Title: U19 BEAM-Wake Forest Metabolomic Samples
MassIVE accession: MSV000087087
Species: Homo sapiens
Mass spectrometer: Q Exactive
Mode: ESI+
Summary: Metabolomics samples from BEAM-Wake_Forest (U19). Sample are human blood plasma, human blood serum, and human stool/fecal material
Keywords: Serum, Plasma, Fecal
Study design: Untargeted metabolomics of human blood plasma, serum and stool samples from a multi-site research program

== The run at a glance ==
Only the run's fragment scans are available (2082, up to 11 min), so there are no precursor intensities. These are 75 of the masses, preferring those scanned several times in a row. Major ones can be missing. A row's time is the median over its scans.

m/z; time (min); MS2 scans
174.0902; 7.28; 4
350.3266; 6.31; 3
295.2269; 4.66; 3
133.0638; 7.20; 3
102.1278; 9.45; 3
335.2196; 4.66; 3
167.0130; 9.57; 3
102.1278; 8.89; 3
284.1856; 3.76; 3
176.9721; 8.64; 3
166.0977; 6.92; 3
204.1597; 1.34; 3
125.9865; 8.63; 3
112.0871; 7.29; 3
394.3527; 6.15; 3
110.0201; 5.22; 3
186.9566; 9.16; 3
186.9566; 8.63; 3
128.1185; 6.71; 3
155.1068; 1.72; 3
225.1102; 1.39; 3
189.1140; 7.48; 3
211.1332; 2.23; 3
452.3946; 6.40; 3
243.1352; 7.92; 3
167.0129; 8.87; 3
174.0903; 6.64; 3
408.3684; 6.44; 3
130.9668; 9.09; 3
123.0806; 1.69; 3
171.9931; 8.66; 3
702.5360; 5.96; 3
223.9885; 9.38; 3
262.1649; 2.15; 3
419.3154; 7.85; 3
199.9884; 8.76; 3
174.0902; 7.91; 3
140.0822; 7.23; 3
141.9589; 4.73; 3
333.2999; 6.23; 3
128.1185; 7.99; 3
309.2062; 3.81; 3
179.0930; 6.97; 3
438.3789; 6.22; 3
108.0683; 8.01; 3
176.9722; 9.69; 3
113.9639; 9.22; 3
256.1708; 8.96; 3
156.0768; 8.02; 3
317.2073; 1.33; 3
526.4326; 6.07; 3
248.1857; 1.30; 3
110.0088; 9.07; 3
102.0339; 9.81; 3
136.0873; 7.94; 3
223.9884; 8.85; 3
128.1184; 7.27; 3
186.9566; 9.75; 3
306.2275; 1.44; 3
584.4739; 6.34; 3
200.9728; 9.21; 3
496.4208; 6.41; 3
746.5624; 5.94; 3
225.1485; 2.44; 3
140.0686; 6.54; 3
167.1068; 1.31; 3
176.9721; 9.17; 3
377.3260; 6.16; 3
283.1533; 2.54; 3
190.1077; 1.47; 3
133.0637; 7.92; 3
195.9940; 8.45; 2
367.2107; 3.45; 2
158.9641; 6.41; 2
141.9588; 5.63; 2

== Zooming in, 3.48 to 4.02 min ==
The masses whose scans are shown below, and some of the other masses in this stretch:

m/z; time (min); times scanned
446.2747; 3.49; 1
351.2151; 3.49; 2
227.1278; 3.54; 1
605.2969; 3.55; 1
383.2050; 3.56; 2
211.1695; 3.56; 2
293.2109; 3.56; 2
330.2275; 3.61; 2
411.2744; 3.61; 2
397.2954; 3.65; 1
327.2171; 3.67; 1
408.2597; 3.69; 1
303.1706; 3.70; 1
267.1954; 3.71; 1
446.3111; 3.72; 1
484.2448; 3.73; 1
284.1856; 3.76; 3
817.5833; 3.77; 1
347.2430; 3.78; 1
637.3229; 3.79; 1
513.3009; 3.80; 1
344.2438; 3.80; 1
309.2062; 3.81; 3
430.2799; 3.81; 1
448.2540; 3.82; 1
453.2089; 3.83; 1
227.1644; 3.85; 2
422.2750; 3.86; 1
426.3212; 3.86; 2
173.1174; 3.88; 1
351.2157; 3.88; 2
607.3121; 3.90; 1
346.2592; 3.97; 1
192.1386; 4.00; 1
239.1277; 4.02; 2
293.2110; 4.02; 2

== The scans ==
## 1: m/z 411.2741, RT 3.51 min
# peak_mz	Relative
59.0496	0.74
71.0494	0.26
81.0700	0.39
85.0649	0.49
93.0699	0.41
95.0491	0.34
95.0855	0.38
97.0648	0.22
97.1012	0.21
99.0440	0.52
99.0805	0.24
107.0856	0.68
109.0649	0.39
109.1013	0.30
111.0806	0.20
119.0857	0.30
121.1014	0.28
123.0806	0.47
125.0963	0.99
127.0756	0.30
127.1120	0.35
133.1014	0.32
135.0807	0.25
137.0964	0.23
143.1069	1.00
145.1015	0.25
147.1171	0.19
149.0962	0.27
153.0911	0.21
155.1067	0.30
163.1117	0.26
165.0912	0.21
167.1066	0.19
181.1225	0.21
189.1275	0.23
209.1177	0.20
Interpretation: Composition C23H39O6+; not identified further. Confidence 1.00.
Peak formulas, by exact mass:
  209.1177: C12H17O3+
  189.1275: C13H17O+
  181.1225: C11H17O2+
  167.1066: C10H15O2+
  165.0912: C10H13O2+
  163.1117: C11H15O+
  155.1067: C9H15O2+
  153.0911: C9H13O2+
  149.0962: C10H13O+
  147.1171: C11H15+
  145.1015: C11H13+
  143.1069: C8H15O2+
  137.0964: C9H13O+
  135.0807: C9H11O+
  133.1014: C10H13+
  127.1120: C8H15O+
  127.0756: C7H11O2+
  125.0963: C8H13O+
  123.0806: C8H11O+
  121.1014: C9H13+
  119.0857: C9H11+
  111.0806: C7H11O+
  109.1013: C8H13+
  109.0649: C7H9O+
  107.0856: C8H11+
  99.0805: C6H11O+
  99.0440: C5H7O2+
  97.1012: C7H13+
  97.0648: C6H9O+
  95.0855: C7H11+
  95.0491: C6H7O+
  93.0699: C7H9+
  85.0649: C5H9O+
  81.0700: C6H9+
  71.0494: C4H7O+
  59.0496: C3H7O+

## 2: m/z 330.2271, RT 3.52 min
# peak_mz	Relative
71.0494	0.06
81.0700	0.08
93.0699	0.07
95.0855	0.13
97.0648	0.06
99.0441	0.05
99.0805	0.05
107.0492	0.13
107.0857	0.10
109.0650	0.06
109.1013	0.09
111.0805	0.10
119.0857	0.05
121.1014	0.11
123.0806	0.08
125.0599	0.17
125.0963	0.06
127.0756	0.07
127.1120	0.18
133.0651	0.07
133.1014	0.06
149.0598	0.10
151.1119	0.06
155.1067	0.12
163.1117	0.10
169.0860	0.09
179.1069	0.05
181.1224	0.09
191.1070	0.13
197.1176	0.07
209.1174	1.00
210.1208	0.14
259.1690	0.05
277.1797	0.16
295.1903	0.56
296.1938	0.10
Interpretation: C17H32NO5+; most likely C17H28O5 as [M+NH4]+. No structure assigned. Confidence 0.90.
Peak formulas, by exact mass:
  295.1903: C17H27O4+ loss of H2O + NH3
  277.1797: C17H25O3+ loss of 2 H2O + NH3
  259.1690: C17H23O2+
  197.1176: C11H17O3+
  181.1224: C11H17O2+
  179.1069: C11H15O2+
  169.0860: C9H13O3+
  163.1117: C11H15O+
  155.1067: C9H15O2+
  151.1119: C10H15O+
  149.0598: C9H9O2+
  133.1014: C10H13+
  133.0651: C9H9O+
  127.1120: C8H15O+
  127.0756: C7H11O2+
  125.0963: C8H13O+
  125.0599: C7H9O2+
  123.0806: C8H11O+
  121.1014: C9H13+
  119.0857: C9H11+
  111.0805: C7H11O+
  109.1013: C8H13+
  109.0650: C7H9O+
  107.0857: C8H11+
  107.0492: C7H7O+
  99.0805: C6H11O+
  99.0441: C5H7O2+
  97.0648: C6H9O+
  95.0855: C7H11+
  93.0699: C7H9+
  81.0700: C6H9+
  71.0494: C4H7O+

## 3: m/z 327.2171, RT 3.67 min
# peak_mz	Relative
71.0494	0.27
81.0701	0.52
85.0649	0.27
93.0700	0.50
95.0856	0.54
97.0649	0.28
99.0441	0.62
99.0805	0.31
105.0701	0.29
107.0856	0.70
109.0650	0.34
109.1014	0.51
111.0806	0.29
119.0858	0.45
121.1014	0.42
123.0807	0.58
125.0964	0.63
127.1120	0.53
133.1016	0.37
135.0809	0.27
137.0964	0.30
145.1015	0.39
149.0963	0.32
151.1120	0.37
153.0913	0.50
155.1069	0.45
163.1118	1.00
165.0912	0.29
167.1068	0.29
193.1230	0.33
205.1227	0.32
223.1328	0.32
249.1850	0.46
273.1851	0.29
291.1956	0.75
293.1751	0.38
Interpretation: C18H31O5+; most likely C18H30O5 as [M+H]+. No structure assigned. Confidence 0.78.
Peak formulas, by exact mass:
  293.1751: C17H25O4+
  291.1956: C18H27O3+ loss of 2 H2O
  273.1851: C18H25O2+ loss of 3 H2O
  249.1850: C16H25O2+ loss of C2H6O3
  223.1328: C13H19O3+
  193.1230: C12H17O2+
  167.1068: C10H15O2+
  165.0912: C10H13O2+
  163.1118: C11H15O+
  155.1069: C9H15O2+
  153.0913: C9H13O2+
  151.1120: C10H15O+
  149.0963: C10H13O+
  145.1015: C11H13+
  137.0964: C9H13O+
  135.0809: C9H11O+
  133.1016: C10H13+
  127.1120: C8H15O+
  125.0964: C8H13O+
  123.0807: C8H11O+
  121.1014: C9H13+
  119.0858: C9H11+
  111.0806: C7H11O+
  109.1014: C8H13+
  109.0650: C7H9O+
  107.0856: C8H11+
  105.0701: C8H9+
  99.0805: C6H11O+
  99.0441: C5H7O2+
  97.0649: C6H9O+
  95.0856: C7H11+
  93.0700: C7H9+
  85.0649: C5H9O+
  81.0701: C6H9+
  71.0494: C4H7O+

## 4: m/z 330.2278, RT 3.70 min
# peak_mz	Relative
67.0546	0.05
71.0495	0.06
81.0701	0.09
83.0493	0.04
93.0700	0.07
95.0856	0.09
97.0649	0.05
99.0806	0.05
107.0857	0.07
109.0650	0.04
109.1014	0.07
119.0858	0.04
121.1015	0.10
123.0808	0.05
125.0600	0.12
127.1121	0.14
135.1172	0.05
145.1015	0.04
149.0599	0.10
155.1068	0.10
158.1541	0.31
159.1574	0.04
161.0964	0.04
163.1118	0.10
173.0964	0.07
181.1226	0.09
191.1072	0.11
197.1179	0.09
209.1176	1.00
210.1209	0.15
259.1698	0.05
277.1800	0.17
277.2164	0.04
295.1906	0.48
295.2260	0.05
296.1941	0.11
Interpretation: Composition C17H32NO5+; not identified further. Confidence 0.97.
Peak formulas, by exact mass:
  295.1906: C17H27O4+ loss of H2O + NH3
  277.1800: C17H25O3+ loss of 2 H2O + NH3
  259.1698: C17H23O2+
  197.1179: C11H17O3+
  181.1226: C11H17O2+
  173.0964: C12H13O+
  163.1118: C11H15O+
  161.0964: C11H13O+
  158.1541: C9H20NO+
  155.1068: C9H15O2+
  149.0599: C9H9O2+
  145.1015: C11H13+
  135.1172: C10H15+
  127.1121: C8H15O+
  125.0600: C7H9O2+
  123.0808: C8H11O+
  121.1015: C9H13+
  119.0858: C9H11+
  109.1014: C8H13+
  109.0650: C7H9O+
  107.0857: C8H11+
  99.0806: C6H11O+
  97.0649: C6H9O+
  95.0856: C7H11+
  93.0700: C7H9+
  83.0493: C5H7O+
  81.0701: C6H9+
  71.0495: C4H7O+
  67.0546: C5H7+

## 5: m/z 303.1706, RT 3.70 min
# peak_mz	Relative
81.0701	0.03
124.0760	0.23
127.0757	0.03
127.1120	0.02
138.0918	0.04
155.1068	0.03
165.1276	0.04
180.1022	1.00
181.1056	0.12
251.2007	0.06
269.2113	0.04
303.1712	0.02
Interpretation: Ion formula probably C17H23N2O3+. Confidence 0.53.
Peak formulas, by exact mass:
  303.1712: C17H23N2O3+ precursor
  180.1022: C10H14NO2+
  124.0760: C7H10NO+

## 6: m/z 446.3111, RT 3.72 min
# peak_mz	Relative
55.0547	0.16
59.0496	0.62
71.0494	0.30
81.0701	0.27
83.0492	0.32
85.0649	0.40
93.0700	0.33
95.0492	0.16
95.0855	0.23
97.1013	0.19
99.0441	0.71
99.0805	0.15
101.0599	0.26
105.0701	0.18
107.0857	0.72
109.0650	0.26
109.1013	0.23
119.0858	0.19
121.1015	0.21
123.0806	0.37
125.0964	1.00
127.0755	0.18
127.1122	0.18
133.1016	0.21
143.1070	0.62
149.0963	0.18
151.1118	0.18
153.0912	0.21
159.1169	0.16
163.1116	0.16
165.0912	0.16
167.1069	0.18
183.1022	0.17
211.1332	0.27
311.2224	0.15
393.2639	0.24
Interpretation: C23H44NO7+; most likely C23H40O7 as [M+NH4]+. No structure assigned. Confidence 0.92.
Peak formulas, by exact mass:
  393.2639: C23H37O5+ loss of 2 H2O + NH3
  311.2224: C18H31O4+
  211.1332: C12H19O3+
  183.1022: C10H15O3+
  167.1069: C10H15O2+
  165.0912: C10H13O2+
  163.1116: C11H15O+
  159.1169: C12H15+
  153.0912: C9H13O2+
  151.1118: C10H15O+
  149.0963: C10H13O+
  143.1070: C8H15O2+
  133.1016: C10H13+
  127.1122: C8H15O+
  127.0755: C7H11O2+
  125.0964: C8H13O+
  123.0806: C8H11O+
  121.1015: C9H13+
  119.0858: C9H11+
  109.1013: C8H13+
  109.0650: C7H9O+
  107.0857: C8H11+
  105.0701: C8H9+
  101.0599: C5H9O2+
  99.0805: C6H11O+
  99.0441: C5H7O2+
  97.1013: C7H13+
  95.0855: C7H11+
  95.0492: C6H7O+
  93.0700: C7H9+
  85.0649: C5H9O+
  83.0492: C5H7O+
  81.0701: C6H9+
  71.0494: C4H7O+
  59.0496: C3H7O+
  55.0547: C4H7+

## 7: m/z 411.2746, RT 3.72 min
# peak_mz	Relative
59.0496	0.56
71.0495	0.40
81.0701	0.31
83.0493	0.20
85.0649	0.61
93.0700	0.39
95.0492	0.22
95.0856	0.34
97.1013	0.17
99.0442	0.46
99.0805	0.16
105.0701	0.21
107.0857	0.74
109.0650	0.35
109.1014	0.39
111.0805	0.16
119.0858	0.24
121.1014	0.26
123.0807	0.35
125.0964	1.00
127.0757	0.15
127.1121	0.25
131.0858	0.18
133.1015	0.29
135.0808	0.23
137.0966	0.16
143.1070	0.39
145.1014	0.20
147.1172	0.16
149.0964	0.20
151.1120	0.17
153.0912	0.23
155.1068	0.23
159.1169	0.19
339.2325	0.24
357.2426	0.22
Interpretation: C23H39O6+; most likely C23H38O6 as [M+H]+. No structure assigned. Confidence 0.89.
Peak formulas, by exact mass:
  357.2426: C23H33O3+ loss of 3 H2O
  339.2325: C23H31O2+
  159.1169: C12H15+
  155.1068: C9H15O2+
  153.0912: C9H13O2+
  151.1120: C10H15O+
  149.0964: C10H13O+
  147.1172: C11H15+
  145.1014: C11H13+
  143.1070: C8H15O2+
  137.0966: C9H13O+
  135.0808: C9H11O+
  133.1015: C10H13+
  131.0858: C10H11+
  127.1121: C8H15O+
  127.0757: C7H11O2+
  125.0964: C8H13O+
  123.0807: C8H11O+
  121.1014: C9H13+
  119.0858: C9H11+
  111.0805: C7H11O+
  109.1014: C8H13+
  109.0650: C7H9O+
  107.0857: C8H11+
  105.0701: C8H9+
  99.0805: C6H11O+
  99.0442: C5H7O2+
  97.1013: C7H13+
  95.0856: C7H11+
  95.0492: C6H7O+
  93.0700: C7H9+
  85.0649: C5H9O+
  83.0493: C5H7O+
  81.0701: C6H9+
  71.0495: C4H7O+
  59.0496: C3H7O+

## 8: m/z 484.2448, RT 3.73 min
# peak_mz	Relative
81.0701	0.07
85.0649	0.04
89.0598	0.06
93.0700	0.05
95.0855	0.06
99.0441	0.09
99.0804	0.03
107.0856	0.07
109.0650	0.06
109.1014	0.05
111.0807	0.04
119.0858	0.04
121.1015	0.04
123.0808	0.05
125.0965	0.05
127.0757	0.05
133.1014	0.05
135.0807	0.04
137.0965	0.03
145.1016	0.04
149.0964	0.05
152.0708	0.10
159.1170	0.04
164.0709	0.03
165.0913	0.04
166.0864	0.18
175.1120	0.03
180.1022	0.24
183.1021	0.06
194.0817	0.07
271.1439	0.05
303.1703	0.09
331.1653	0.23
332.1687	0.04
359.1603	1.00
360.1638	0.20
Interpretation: C26H34N3O6+; most likely C26H33N3O6 as [M+H]+. No structure assigned. Confidence 0.89. Likely class: Tetrapyrroles and derivatives.
Peak formulas, by exact mass:
  359.1603: C19H23N2O5+
  331.1653: C18H23N2O4+
  303.1703: C17H23N2O3+
  271.1439: C16H19N2O2+
  194.0817: C10H12NO3+
  183.1021: C10H15O3+
  180.1022: C10H14NO2+
  166.0864: C9H12NO2+
  165.0913: C10H13O2+
  152.0708: C8H10NO2+
  149.0964: C10H13O+
  133.1014: C10H13+
  127.0757: C7H11O2+
  125.0965: C8H13O+
  123.0808: C8H11O+
  121.1015: C9H13+
  119.0858: C9H11+
  109.1014: C8H13+
  109.0650: C7H9O+
  107.0856: C8H11+
  99.0441: C5H7O2+
  95.0855: C7H11+
  93.0700: C7H9+
  81.0701: C6H9+

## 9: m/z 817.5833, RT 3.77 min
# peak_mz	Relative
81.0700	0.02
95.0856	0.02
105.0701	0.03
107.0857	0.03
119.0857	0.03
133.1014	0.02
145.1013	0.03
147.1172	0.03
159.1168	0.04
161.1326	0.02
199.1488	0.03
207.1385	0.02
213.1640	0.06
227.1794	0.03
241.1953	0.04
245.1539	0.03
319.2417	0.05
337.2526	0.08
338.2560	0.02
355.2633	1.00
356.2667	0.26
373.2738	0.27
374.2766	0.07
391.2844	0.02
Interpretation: Composition C48H81O10+; not identified further. Confidence 1.00. Likely class: Steroids and steroid derivatives.
Peak formulas, by exact mass:
  373.2738: C24H37O3+
  355.2633: C24H35O2+
  337.2526: C24H33O+
  319.2417: C24H31+
  213.1640: C16H21+

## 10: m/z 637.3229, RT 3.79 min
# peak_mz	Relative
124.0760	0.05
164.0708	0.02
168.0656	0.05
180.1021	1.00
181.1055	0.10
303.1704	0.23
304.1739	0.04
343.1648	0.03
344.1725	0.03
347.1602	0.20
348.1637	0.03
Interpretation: Candidate ion formulas, none certain: C34H45N4O8+, score 0.11. By mass alone: 124.0760 C7H10NO+.

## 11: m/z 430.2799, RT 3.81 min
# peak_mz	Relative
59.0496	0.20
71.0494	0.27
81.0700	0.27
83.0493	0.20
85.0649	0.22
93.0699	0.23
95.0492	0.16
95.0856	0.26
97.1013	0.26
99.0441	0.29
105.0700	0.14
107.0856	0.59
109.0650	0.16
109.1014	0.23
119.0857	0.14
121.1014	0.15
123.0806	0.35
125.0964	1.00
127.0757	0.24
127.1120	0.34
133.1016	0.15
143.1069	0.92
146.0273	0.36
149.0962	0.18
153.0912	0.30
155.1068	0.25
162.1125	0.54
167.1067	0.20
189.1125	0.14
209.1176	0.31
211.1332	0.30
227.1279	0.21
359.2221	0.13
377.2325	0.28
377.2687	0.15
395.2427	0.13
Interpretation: Composition C22H40NO7+; not identified further. Confidence 0.97.
Peak formulas, by exact mass:
  395.2427: C22H35O6+ loss of H2O + NH3
  377.2325: C22H33O5+ loss of 2 H2O + NH3
  359.2221: C22H31O4+
  227.1279: C12H19O4+
  211.1332: C12H19O3+
  209.1176: C12H17O3+
  189.1125: C9H17O4+
  167.1067: C10H15O2+
  162.1125: C7H16NO3+
  155.1068: C9H15O2+
  153.0912: C9H13O2+
  149.0962: C10H13O+
  143.1069: C8H15O2+
  133.1016: C10H13+
  127.1120: C8H15O+
  127.0757: C7H11O2+
  125.0964: C8H13O+
  123.0806: C8H11O+
  121.1014: C9H13+
  119.0857: C9H11+
  109.1014: C8H13+
  109.0650: C7H9O+
  107.0856: C8H11+
  105.0700: C8H9+
  99.0441: C5H7O2+
  97.1013: C7H13+
  95.0856: C7H11+
  95.0492: C6H7O+
  93.0699: C7H9+
  85.0649: C5H9O+
  83.0493: C5H7O+
  81.0700: C6H9+
  71.0494: C4H7O+
  59.0496: C3H7O+

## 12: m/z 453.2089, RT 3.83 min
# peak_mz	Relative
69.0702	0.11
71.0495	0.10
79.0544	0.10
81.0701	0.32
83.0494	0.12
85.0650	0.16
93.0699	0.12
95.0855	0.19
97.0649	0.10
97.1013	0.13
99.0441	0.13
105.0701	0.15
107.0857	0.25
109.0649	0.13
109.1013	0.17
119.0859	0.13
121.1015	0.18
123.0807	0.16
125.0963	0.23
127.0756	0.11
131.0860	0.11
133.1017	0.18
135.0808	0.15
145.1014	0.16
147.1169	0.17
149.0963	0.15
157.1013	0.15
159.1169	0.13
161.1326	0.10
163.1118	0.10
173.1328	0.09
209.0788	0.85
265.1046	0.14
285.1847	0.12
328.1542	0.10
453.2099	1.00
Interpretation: C21H34NaO9+; most likely C21H34O9 as [M+Na]+. No structure assigned. Confidence 0.95.
Peak formulas, by exact mass:
  453.2099: C21H34NaO9+ precursor
  285.1847: C19H25O2+
  265.1046: C12H18NaO5+
  209.0788: C9H14NaO4+
  173.1328: C13H17+
  163.1118: C11H15O+
  161.1326: C12H17+
  159.1169: C12H15+
  157.1013: C12H13+
  149.0963: C10H13O+
  147.1169: C11H15+
  145.1014: C11H13+
  135.0808: C9H11O+
  133.1017: C10H13+
  131.0860: C10H11+
  127.0756: C7H11O2+
  125.0963: C8H13O+
  123.0807: C8H11O+
  121.1015: C9H13+
  119.0859: C9H11+
  109.1013: C8H13+
  109.0649: C7H9O+
  107.0857: C8H11+
  105.0701: C8H9+
  99.0441: C5H7O2+
  97.1013: C7H13+
  97.0649: C6H9O+
  95.0855: C7H11+
  93.0699: C7H9+
  85.0650: C5H9O+
  83.0494: C5H7O+
  81.0701: C6H9+
  79.0544: C6H7+
  71.0495: C4H7O+
  69.0702: C5H9+

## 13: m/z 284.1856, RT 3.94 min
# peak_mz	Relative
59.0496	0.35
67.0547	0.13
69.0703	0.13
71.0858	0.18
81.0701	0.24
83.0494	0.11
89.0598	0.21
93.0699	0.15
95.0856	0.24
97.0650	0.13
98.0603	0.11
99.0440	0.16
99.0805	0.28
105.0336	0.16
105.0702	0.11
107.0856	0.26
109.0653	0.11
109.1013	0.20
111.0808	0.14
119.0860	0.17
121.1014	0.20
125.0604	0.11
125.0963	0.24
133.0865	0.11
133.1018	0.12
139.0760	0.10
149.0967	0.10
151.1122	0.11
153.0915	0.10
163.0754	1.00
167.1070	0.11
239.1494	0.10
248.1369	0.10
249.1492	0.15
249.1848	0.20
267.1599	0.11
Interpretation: C15H26NO4+; most likely C15H22O4 as [M+NH4]+. No structure assigned. Confidence 0.97.
Peak formulas, by exact mass:
  267.1599: C15H23O4+ loss of NH3
  249.1492: C15H21O3+ loss of H2O + NH3
  167.1070: C10H15O2+
  153.0915: C9H13O2+
  151.1122: C10H15O+
  149.0967: C10H13O+
  139.0760: C8H11O2+
  133.1018: C10H13+
  125.0963: C8H13O+
  125.0604: C7H9O2+
  121.1014: C9H13+
  119.0860: C9H11+
  111.0808: C7H11O+
  109.1013: C8H13+
  109.0653: C7H9O+
  107.0856: C8H11+
  105.0702: C8H9+
  105.0336: C7H5O+
  99.0805: C6H11O+
  99.0440: C5H7O2+
  97.0650: C6H9O+
  95.0856: C7H11+
  93.0699: C7H9+
  83.0494: C5H7O+
  81.0701: C6H9+
  71.0858: C5H11+
  69.0703: C5H9+
  67.0547: C5H7+
  59.0496: C3H7O+

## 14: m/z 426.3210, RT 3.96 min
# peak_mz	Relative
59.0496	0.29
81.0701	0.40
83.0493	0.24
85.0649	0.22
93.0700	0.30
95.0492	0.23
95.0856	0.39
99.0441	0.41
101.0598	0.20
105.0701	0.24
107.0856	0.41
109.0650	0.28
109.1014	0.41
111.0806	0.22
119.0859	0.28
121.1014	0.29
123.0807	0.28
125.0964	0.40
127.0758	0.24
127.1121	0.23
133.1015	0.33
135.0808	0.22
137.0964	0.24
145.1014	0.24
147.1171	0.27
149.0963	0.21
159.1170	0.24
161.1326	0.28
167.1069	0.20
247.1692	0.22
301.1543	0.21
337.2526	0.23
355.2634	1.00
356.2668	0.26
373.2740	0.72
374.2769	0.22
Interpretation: Tentatively cholic acid, CC(CCC(=O)O)C1CCC2C3C(O)CC4CC(O)CCC4(C)C3CC(O)C12C or a related isomer (C24H40O5, [M+NH4]+). Confidence 0.58.
Peak formulas, by exact mass:
  373.2740: C24H37O3+ loss of 2 H2O + NH3
  355.2634: C24H35O2+
  337.2526: C24H33O+
  167.1069: C10H15O2+
  161.1326: C12H17+
  159.1170: C12H15+
  149.0963: C10H13O+
  147.1171: C11H15+
  145.1014: C11H13+
  137.0964: C9H13O+
  135.0808: C9H11O+
  133.1015: C10H13+
  127.1121: C8H15O+
  127.0758: C7H11O2+
  125.0964: C8H13O+
  123.0807: C8H11O+
  121.1014: C9H13+
  119.0859: C9H11+
  111.0806: C7H11O+
  109.1014: C8H13+
  109.0650: C7H9O+
  107.0856: C8H11+
  105.0701: C8H9+
  101.0598: C5H9O2+
  99.0441: C5H7O2+
  95.0856: C7H11+
  95.0492: C6H7O+
  93.0700: C7H9+
  85.0649: C5H9O+
  83.0493: C5H7O+
  81.0701: C6H9+
  59.0496: C3H7O+

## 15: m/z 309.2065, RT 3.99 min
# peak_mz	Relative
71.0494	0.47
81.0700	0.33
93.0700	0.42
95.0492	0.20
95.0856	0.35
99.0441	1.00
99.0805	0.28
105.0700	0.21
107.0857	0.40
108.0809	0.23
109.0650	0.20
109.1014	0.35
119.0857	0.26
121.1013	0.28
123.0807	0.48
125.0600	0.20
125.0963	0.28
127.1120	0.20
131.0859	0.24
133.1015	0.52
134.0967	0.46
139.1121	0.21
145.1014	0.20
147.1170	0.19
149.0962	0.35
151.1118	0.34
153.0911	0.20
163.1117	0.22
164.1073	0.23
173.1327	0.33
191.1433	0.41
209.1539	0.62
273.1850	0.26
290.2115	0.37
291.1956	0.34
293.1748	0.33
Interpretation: C18H29O4+; most likely C18H28O4 as [M+H]+. No structure assigned. Confidence 0.84.
Peak formulas, by exact mass:
  293.1748: C17H25O4+ loss of CH4
  291.1956: C18H27O3+ loss of H2O
  273.1850: C18H25O2+ loss of 2 H2O
  209.1539: C13H21O2+
  191.1433: C13H19O+
  173.1327: C13H17+
  163.1117: C11H15O+
  153.0911: C9H13O2+
  151.1118: C10H15O+
  149.0962: C10H13O+
  147.1170: C11H15+
  145.1014: C11H13+
  139.1121: C9H15O+
  133.1015: C10H13+
  131.0859: C10H11+
  127.1120: C8H15O+
  125.0963: C8H13O+
  125.0600: C7H9O2+
  123.0807: C8H11O+
  121.1013: C9H13+
  119.0857: C9H11+
  109.1014: C8H13+
  109.0650: C7H9O+
  107.0857: C8H11+
  105.0700: C8H9+
  99.0805: C6H11O+
  99.0441: C5H7O2+
  95.0856: C7H11+
  95.0492: C6H7O+
  93.0700: C7H9+
  81.0700: C6H9+
  71.0494: C4H7O+

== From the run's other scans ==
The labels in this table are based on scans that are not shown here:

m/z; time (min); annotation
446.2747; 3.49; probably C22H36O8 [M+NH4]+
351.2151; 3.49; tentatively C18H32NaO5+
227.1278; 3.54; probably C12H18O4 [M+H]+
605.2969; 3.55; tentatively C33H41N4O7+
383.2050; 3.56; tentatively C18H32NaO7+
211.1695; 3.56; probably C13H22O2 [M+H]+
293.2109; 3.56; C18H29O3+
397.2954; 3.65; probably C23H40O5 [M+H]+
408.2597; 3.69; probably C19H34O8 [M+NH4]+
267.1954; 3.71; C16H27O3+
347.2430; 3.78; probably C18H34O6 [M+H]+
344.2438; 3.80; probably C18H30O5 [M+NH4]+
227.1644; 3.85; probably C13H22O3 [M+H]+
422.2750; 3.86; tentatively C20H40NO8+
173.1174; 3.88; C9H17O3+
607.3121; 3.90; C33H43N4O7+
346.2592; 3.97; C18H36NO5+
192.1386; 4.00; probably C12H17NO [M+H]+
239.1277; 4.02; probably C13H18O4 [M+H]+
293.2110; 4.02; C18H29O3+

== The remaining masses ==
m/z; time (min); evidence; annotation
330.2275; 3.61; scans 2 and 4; probably C17H28O5 [M+NH4]+
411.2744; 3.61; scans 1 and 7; probably C23H38O6 [M+H]+
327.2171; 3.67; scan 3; probably C18H30O5 [M+H]+
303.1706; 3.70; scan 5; tentatively C17H23N2O3+
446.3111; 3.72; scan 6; probably C23H40O7 [M+NH4]+
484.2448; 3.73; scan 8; probably C26H33N3O6 [M+H]+
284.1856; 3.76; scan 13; probably C15H22O4 [M+NH4]+
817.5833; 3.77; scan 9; C48H81O10+
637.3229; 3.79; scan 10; no label
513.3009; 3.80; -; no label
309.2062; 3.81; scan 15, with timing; probably [M+H-H2O]+ of the molecule that gives 344.2438 (C18H30O5)
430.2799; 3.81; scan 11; C22H40NO7+
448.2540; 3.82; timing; probably [M+NH4]+ of the molecule that gives 453.2089 (C21H34O9)
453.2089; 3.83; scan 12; probably C21H34O9 [M+Na]+
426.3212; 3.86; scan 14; tentatively cholic acid or an isomer, C24H40O5 [M+NH4]+
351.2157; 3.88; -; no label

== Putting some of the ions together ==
- At 3.80 min, 2 masses probably come from one molecule, C18H30O5: 344.2438 [M+NH4]+ and 309.2062 [M+H-H2O]+.
- At 3.83 min, 2 masses probably come from one molecule, C21H34O9: 453.2089 [M+Na]+ and 448.2540 [M+NH4]+.